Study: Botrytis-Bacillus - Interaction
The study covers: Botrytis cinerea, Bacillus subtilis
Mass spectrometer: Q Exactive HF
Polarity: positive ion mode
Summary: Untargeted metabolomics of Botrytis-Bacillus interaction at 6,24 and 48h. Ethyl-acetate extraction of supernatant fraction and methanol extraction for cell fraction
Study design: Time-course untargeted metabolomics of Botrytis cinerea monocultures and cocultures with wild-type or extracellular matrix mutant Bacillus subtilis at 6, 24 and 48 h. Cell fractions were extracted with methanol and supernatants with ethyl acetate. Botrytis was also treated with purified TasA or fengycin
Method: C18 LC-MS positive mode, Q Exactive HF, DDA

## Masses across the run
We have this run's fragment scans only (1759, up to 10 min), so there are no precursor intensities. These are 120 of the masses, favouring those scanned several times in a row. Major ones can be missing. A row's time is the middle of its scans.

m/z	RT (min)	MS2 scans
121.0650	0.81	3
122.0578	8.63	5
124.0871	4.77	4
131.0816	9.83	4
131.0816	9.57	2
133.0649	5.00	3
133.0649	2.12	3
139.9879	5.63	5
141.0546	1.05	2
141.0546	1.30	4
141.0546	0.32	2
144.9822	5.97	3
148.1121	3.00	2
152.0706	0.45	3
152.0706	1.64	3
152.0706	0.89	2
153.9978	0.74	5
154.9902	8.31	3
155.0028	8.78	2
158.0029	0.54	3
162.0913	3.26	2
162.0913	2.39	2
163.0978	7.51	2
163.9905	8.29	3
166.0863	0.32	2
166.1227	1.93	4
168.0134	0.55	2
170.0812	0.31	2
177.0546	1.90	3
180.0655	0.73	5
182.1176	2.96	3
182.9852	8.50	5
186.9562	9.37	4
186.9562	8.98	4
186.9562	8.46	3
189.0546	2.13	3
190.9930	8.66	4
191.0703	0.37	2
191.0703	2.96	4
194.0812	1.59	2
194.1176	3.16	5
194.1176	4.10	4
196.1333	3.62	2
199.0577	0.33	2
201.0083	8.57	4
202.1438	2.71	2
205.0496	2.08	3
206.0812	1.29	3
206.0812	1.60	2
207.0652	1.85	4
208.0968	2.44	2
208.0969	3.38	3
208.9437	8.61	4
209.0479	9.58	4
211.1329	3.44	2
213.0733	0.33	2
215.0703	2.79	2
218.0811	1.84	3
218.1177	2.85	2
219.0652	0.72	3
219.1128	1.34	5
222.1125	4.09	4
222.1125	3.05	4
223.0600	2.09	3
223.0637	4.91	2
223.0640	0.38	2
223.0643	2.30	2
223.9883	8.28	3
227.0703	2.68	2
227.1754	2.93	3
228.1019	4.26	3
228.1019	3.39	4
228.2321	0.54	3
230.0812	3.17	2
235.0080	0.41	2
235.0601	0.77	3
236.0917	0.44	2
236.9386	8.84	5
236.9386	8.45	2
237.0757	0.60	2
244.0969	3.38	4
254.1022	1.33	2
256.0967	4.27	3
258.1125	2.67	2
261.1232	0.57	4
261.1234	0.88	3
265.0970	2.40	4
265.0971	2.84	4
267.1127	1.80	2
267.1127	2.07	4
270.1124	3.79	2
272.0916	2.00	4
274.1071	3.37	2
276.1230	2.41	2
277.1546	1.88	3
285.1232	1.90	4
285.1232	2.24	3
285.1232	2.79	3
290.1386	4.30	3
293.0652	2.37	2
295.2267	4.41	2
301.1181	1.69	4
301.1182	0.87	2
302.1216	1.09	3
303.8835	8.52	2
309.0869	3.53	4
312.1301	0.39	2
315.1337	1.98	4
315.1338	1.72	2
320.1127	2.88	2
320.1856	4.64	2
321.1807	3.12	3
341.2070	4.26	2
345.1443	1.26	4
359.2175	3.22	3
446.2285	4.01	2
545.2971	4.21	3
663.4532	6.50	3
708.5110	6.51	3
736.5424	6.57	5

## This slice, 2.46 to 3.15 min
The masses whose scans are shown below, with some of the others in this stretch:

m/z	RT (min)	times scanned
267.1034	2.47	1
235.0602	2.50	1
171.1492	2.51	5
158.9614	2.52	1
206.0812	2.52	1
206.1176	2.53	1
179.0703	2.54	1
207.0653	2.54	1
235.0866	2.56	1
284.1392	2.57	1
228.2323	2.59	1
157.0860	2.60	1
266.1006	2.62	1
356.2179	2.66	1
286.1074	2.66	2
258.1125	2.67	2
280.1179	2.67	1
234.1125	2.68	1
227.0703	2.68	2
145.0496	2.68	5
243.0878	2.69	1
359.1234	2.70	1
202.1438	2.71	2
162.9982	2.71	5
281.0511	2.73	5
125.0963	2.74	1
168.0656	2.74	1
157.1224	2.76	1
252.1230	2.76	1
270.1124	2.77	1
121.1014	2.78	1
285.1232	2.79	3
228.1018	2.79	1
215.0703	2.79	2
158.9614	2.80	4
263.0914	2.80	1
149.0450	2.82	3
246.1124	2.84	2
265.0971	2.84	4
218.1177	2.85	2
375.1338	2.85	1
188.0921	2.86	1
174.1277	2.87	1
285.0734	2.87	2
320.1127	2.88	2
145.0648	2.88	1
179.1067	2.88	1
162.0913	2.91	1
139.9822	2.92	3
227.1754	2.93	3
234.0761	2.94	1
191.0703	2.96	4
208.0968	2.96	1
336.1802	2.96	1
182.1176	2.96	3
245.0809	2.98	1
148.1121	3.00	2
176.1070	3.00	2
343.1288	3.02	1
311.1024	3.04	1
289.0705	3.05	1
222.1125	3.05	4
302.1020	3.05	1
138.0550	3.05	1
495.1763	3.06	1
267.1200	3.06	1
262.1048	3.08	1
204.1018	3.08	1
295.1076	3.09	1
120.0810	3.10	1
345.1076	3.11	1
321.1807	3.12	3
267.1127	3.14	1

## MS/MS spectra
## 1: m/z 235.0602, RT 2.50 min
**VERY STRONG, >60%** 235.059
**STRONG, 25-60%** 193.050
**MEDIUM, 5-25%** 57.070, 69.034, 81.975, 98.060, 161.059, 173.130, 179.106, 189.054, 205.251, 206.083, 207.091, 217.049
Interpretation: Ion C12H11O5+, likely [M+H]+ of C12H10O5; structure open.

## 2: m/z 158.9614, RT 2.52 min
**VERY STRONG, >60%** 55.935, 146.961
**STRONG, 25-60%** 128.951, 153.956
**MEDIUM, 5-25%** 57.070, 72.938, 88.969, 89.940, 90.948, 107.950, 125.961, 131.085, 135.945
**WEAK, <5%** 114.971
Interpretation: Reads as salt cluster ion.

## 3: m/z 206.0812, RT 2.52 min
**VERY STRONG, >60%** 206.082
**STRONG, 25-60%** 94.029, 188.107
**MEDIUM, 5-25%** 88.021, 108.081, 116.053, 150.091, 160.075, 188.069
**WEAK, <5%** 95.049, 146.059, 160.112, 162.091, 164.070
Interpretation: Ion formula C11H12NO3+; adduct and structure open.

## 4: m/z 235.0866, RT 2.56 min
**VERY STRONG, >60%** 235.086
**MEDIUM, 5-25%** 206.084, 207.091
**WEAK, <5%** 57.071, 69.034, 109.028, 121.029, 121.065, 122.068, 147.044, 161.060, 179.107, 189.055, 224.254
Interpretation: Tentative composition C15H11N2O+.
Peak formulas, by exact mass:
m/z 69.034 C4H5O+
m/z 206.084 C14H10N2+•
m/z 207.091 C14H11N2+ (loss of CO)
m/z 235.086 precursor

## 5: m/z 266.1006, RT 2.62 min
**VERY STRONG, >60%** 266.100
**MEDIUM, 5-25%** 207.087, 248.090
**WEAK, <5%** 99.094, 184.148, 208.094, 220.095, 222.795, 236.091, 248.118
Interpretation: Ion formula C16H13N2O2+; adduct and structure open. The selected precursor is its M+1 isotope peak.

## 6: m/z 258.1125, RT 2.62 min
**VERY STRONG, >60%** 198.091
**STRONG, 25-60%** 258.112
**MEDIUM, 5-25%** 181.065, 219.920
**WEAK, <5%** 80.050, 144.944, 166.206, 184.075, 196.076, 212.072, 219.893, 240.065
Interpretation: Ion C15H16NO3+, likely [M+H]+ of C15H15NO3; structure open.
Peak formulas, by exact mass:
m/z 181.065 C13H9O+ (loss of C2H7NO2)
m/z 198.091 C13H12NO+ (loss of C2H4O2)
m/z 258.112 precursor

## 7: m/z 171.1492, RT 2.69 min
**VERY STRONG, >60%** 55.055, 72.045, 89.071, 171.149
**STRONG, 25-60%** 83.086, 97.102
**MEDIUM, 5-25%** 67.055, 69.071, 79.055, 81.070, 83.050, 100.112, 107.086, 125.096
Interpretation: Ion C9H19N2O+, likely [M+H]+ of C9H18N2O; structure open.
Peak formulas, by exact mass:
m/z 55.055 C4H7+
m/z 67.055 C5H7+
m/z 69.071 C5H9+
m/z 72.045 C3H6NO+ (loss of C6H13N)
m/z 79.055 C6H7+
m/z 81.070 C6H9+ (loss of C3H10N2O)
m/z 83.050 C5H7O+ (loss of C4H12N2)
m/z 83.086 C6H11+ (loss of C3H8N2O)
m/z 89.071 C3H9N2O+ (loss of C6H10)
m/z 97.102 C7H13+ (loss of C2H6N2O)
m/z 100.112 C6H14N+ (loss of C3H5NO)
m/z 107.086 C8H11+
m/z 125.096 C8H13O+ (loss of CH6N2)
m/z 171.149 precursor
Chance of each structure for C9H18N2O [M+H]+:
3-Cyclohexyl-1,1-dimethylurea, CN(C)C(=O)NC1CCCCC1 48%
none of these 52%

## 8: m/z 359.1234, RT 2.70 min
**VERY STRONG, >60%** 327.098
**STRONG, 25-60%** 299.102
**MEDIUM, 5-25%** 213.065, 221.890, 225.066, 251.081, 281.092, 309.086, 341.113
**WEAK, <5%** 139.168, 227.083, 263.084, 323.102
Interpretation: Losses from the precursor: CH4O to 327.098, C2H4O2 to 299.102. Formula: undetermined. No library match.

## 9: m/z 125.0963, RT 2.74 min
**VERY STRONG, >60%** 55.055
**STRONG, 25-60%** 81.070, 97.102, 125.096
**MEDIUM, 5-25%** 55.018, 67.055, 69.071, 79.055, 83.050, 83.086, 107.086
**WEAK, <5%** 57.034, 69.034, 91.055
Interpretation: Ion C8H13O+, likely [M+H]+ of C8H12O; structure open.
Peak formulas, by exact mass:
m/z 55.018 C3H3O+ (loss of C5H10)
m/z 55.055 C4H7+ (loss of C4H6O)
m/z 57.034 C3H5O+ (loss of C5H8)
m/z 67.055 C5H7+ (loss of C3H6O)
m/z 69.034 C4H5O+ (loss of C4H8)
m/z 69.071 C5H9+ (loss of C3H4O)
m/z 79.055 C6H7+ (loss of C2H6O)
m/z 81.070 C6H9+ (loss of C2H4O)
m/z 83.050 C5H7O+ (loss of C3H6)
m/z 83.086 C6H11+ (loss of C2H2O)
m/z 91.055 C7H7+
m/z 97.102 C7H13+ (loss of CO)
m/z 107.086 C8H11+ (loss of H2O)
m/z 125.096 precursor

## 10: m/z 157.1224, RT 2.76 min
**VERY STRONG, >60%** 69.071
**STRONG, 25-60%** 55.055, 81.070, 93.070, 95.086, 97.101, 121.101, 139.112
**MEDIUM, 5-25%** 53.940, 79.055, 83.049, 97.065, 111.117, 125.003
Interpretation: [M+H]+ of C9H16O2; a weak lead is Delta-nonalactone, CCCCC1CCCC(=O)O1 or something close to it. Likely class: Lactones.
Peak formulas, by exact mass:
m/z 55.055 C4H7+
m/z 69.071 C5H9+ (loss of C4H8O2)
m/z 79.055 C6H7+
m/z 81.070 C6H9+ (loss of C3H8O2)
m/z 83.049 C5H7O+ (loss of C4H10O)
m/z 93.070 C7H9+
m/z 95.086 C7H11+ (loss of C2H6O2)
m/z 97.065 C6H9O+ (loss of C3H8O)
m/z 97.101 C7H13+ (loss of C2H4O2)
m/z 111.117 C8H15+ (loss of CH2O2)
m/z 121.101 C9H13+ (loss of 2 H2O)
m/z 139.112 C9H15O+ (loss of H2O)
Chance of each structure for C9H16O2 [M+H]+:
Delta-nonalactone, CCCCC1CCCC(=O)O1 28%
-Nonanolactone, CCCCCC1CCC(=O)O1 14%
3-Methyl-4-octanolide, CCCCC1OC(=O)CC1C 5%
4-Hydroxynonenal, CCCCCC(O)C=CC=O 3%
none of these 50%

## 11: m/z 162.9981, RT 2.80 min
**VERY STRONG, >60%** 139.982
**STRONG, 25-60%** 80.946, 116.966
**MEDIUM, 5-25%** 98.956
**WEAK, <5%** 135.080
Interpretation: Reads as inorganic or metal-containing ion.

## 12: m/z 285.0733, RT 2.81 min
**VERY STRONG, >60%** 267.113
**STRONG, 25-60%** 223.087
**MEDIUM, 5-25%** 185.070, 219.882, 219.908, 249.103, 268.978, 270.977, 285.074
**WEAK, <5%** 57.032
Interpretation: Ion formula C14H14NaO5+; adduct and structure open. Another ion of the same compound would help confirm this. Much of the strong signal is not assigned to this ion.

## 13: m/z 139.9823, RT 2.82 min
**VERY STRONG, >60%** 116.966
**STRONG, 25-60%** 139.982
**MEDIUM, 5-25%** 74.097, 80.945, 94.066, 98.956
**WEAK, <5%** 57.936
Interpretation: Reads as inorganic or metal-containing ion.

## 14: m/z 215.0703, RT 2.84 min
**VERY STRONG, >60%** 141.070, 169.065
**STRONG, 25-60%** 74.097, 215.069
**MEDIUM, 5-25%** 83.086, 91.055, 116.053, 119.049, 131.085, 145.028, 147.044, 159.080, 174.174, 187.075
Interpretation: Ion C13H11O3+, likely [M+H]+ of C13H10O3; structure open.
Peak formulas, by exact mass:
m/z 91.055 C7H7+
m/z 119.049 C8H7O+ (loss of C5H4O2)
m/z 131.085 C10H11+ (loss of C3O3)
m/z 141.070 C11H9+ (loss of C2H2O3)
m/z 145.028 C9H5O2+ (loss of C4H6O)
m/z 147.044 C9H7O2+ (loss of C4H4O)
m/z 159.080 C11H11O+ (loss of C2O2)
m/z 169.065 C12H9O+ (loss of CH2O2)
m/z 215.069 precursor

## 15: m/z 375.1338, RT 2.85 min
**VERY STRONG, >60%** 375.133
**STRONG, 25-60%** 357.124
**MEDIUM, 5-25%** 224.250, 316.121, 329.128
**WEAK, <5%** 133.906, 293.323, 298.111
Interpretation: Tentative composition C22H19N2O4+.
Peak formulas, by exact mass:
m/z 298.111 C20H14N2O+•
m/z 316.121 C20H16N2O2+•
m/z 357.124 C22H17N2O3+ (loss of H2O)
m/z 375.133 precursor

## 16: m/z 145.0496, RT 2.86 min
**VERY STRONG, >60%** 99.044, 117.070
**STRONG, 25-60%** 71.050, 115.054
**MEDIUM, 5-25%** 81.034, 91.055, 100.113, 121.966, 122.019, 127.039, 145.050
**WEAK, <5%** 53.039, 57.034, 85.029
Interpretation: Ion formula C6H9O4+; adduct and structure open. May be an in-source fragment. Much of the strong signal is not assigned to this ion.

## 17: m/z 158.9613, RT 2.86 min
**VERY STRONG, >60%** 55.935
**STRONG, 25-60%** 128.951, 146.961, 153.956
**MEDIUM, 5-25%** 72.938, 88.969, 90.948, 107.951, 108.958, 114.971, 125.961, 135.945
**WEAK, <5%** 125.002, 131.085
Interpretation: Reads as salt cluster ion.

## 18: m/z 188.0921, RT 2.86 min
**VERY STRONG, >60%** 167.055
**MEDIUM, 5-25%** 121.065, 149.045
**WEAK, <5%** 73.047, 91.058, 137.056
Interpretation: Reads as siloxane background ion.

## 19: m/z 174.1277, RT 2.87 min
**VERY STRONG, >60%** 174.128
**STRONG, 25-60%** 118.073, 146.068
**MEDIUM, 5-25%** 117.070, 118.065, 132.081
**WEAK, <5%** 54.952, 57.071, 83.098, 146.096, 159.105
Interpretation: Ion C12H16N+, likely [M+H]+ of C12H15N; structure open.

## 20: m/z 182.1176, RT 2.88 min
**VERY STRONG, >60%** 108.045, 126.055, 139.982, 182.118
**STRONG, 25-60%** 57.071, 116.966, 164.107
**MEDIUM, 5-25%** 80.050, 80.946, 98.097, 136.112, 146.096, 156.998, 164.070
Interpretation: Ion C10H16NO2+, likely [M+H]+ of C10H15NO2; structure open.
Peak formulas, by exact mass:
m/z 57.071 C4H9+
m/z 80.050 C5H6N+
m/z 98.097 C6H12N+ (loss of C4H4O2)
m/z 108.045 C6H6NO+ (loss of C4H10O)
m/z 126.055 C6H8NO2+ (loss of C4H8)
m/z 136.112 C9H14N+ (loss of CH2O2)
m/z 146.096 C10H12N+ (loss of 2 H2O)
m/z 164.107 C10H14NO+ (loss of H2O)
m/z 182.118 precursor
Chance of each structure for C10H15NO2 [M+H]+:
Phlebopine A, CC(C)Cn1c(C=O)ccc1CO 14%
CC(C)(C)n1c(C=O)ccc1CO (in silico) 3%
none of these 83%

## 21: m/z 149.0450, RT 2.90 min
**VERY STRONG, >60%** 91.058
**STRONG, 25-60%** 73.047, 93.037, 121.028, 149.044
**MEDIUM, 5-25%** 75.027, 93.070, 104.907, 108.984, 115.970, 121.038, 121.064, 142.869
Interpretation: Fragments with one fitting formula: 121.028 C7H5O2+. Formula: undetermined. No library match.

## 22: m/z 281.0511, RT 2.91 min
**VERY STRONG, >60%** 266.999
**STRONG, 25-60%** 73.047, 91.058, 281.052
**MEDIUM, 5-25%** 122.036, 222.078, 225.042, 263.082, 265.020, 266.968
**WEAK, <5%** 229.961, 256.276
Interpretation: Reads as siloxane background ion.

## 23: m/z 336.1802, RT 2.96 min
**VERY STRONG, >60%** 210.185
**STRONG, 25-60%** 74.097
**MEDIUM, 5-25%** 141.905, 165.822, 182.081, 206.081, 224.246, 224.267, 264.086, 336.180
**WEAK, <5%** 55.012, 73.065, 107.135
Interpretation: Ranked ion formulas (unconfirmed): C18H26NO5+ 0.54. If C18H26NO5+: fragments: 206.081 C11H12NO3+, 182.081 C9H12NO3+, 73.065 C4H9O+. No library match.

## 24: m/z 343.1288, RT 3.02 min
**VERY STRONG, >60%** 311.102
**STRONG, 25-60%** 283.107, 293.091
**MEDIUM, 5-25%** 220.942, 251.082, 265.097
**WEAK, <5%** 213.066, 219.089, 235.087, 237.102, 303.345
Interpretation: Ion C18H19N2O5+, likely [M+H]+ of C18H18N2O5; structure open.
Peak formulas, by exact mass:
m/z 213.066 C12H9N2O2+
m/z 237.102 C15H13N2O+
m/z 251.082 C15H11N2O2+ (loss of C3H8O3)
m/z 265.097 C16H13N2O2+ (loss of C2H6O3)
m/z 283.107 C16H15N2O3+ (loss of C2H4O2)
m/z 311.102 C17H15N2O4+ (loss of CH4O)

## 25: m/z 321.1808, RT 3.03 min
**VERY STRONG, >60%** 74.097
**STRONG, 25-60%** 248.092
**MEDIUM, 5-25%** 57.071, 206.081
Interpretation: Ion C17H25N2O4+, likely [M+H]+ of C17H24N2O4; structure open.
Peak formulas, by exact mass:
m/z 57.071 C4H9+
m/z 74.097 C4H12N+
m/z 206.081 C11H12NO3+
m/z 248.092 C13H14NO4+ (loss of C4H11N)

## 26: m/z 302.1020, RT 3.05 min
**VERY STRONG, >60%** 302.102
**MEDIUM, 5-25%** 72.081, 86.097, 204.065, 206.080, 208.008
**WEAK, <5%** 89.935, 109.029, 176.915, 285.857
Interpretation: Ion formula C16H16NO5+; adduct and structure open. Another ion of the same compound would help confirm this.

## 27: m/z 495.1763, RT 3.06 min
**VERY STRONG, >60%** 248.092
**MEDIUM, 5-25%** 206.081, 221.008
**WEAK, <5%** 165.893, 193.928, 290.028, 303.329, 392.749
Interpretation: Possibly a dimer of the ion at 248.092. Ranked ion formulas (unconfirmed): C26H27N2O8+ 0.50. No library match.

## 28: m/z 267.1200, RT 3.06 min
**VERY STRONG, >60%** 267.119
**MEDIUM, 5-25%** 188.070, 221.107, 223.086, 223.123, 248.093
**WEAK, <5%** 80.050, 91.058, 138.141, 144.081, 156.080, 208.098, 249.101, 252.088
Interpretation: Probably not a sample metabolite as such: calcium adduct ion, CaC12H23N2S+.

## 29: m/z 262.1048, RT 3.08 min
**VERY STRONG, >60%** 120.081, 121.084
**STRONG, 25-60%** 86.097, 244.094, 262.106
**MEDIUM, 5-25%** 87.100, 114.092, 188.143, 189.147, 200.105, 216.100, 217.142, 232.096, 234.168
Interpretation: Ion C12H17NNaO4+, likely [M+Na]+ of C12H17NO4; structure open. Likely class: Carboxylic acids and derivatives.
Peak formulas, by exact mass:
m/z 86.097 C5H12N+
m/z 114.092 C6H12NO+
m/z 120.081 C8H10N+
m/z 200.105 C11H15NNaO+ (loss of CH2O3)
m/z 216.100 C11H15NNaO2+ (loss of CH2O2)
m/z 232.096 C11H15NNaO3+ (loss of CH2O)
m/z 244.094 C12H15NNaO3+ (loss of H2O)
m/z 262.106 precursor

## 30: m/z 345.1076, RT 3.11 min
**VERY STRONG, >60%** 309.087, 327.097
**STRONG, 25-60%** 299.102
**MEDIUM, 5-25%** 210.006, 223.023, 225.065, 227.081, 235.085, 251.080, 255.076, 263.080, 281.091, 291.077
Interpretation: Ion C17H17N2O6+, likely [M+H]+ of C17H16N2O6; structure open.
Peak formulas, by exact mass:
m/z 223.023 C10H7O6+
m/z 255.076 C14H11N2O3+ (loss of C3H6O3)
m/z 263.080 C13H13NO5+•
m/z 281.091 C13H15NO6+•
m/z 291.077 C17H11N2O3+ (loss of 3 H2O)
m/z 299.102 C16H15N2O4+ (loss of CH2O2)
m/z 309.087 C17H13N2O4+ (loss of 2 H2O)
m/z 327.097 C17H15N2O5+ (loss of H2O)
Chance of each structure for C17H16N2O6 [M+H]+:
O=C(O)c1cc2c([nH]c3ccccc32)c(C(=O)CC(O)C(O)CO)n1 (in silico) 11%
O=Cc1cc2c([nH]c3ccccc32)c(C(=O)C(O)C(O)C(O)CO)n1 (in silico) 3%
none of these 86%

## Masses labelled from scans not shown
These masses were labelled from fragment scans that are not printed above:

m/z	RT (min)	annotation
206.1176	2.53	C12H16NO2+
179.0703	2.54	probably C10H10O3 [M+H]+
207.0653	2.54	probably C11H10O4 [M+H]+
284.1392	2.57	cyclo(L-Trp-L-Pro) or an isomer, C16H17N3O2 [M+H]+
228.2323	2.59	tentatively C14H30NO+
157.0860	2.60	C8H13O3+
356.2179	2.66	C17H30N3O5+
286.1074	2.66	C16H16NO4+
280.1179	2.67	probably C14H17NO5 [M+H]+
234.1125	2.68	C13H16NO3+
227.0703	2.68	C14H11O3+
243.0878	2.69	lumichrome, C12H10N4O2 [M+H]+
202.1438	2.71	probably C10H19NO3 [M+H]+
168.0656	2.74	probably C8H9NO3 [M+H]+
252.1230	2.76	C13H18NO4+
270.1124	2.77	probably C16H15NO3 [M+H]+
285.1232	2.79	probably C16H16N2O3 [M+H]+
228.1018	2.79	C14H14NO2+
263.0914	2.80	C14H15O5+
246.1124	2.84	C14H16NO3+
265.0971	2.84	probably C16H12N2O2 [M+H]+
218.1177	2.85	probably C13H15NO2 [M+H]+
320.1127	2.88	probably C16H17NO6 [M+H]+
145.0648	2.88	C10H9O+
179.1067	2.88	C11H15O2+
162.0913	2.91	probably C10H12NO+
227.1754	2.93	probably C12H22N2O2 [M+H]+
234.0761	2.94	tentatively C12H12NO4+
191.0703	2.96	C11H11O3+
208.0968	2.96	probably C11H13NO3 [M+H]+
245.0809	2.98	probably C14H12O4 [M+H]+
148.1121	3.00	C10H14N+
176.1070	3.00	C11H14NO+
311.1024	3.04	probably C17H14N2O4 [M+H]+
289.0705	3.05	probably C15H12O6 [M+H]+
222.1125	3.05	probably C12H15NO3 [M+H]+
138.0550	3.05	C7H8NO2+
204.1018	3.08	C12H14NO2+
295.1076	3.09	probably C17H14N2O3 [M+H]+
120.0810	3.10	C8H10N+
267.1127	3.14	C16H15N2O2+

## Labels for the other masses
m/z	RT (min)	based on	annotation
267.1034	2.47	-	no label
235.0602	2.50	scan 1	probably C12H10O5 [M+H]+
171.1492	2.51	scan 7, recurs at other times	probably C9H18N2O [M+H]+ (perhaps background, or a peak's tail)
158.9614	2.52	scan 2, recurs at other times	probably a salt cluster ion (perhaps background, or a peak's tail)
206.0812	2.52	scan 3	probably C11H12NO3+
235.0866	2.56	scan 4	tentatively C15H11N2O+
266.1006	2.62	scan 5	perhaps an isotope peak of C16H13N2O2+
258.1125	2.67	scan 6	probably C15H15NO3 [M+H]+
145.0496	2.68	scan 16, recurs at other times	probably C6H9O4+ (the spectrum may be mixed) (perhaps background, or a peak's tail)
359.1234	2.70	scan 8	no label
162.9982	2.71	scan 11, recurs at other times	probably an inorganic or metal-containing ion (perhaps background, or a peak's tail)
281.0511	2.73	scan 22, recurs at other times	probably a siloxane background ion (perhaps background, or a peak's tail)
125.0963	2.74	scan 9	probably C8H12O [M+H]+
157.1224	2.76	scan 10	tentatively Delta-nonalactone or an isomer, C9H16O2 [M+H]+
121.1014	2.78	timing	probably [M+H-2H2O]+ of the molecule that gives 157.1224 (tentatively Delta-nonalactone or an isomer)
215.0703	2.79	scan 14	probably C13H10O3 [M+H]+
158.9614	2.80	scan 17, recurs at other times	probably a salt cluster ion (perhaps background, or a peak's tail)
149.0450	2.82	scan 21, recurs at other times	no label (perhaps background, or a peak's tail)
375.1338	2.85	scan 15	tentatively C22H19N2O4+
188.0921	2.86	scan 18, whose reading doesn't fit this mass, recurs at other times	no label (perhaps background, or a peak's tail)
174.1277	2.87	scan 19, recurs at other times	probably C12H15N [M+H]+ (perhaps background, or a peak's tail)
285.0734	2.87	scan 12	probably C14H14NaO5+ (the spectrum may be mixed)
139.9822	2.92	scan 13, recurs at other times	probably an inorganic or metal-containing ion (perhaps background, or a peak's tail)
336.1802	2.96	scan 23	no label
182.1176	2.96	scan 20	probably C10H15NO2 [M+H]+
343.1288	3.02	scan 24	probably C18H18N2O5 [M+H]+
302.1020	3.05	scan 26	probably C16H16NO5+
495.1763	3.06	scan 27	no label
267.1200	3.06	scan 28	probably a calcium adduct ion
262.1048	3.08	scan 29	probably C12H17NO4 [M+Na]+
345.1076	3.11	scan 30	probably C17H16N2O6 [M+H]+
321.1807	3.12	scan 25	probably C17H24N2O4 [M+H]+

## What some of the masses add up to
- At 2.76 min, 2 masses probably come from one molecule, tentatively Delta-nonalactone or an isomer (C9H16O2): 157.1224 [M+H]+ and 121.1014 [M+H-2H2O]+.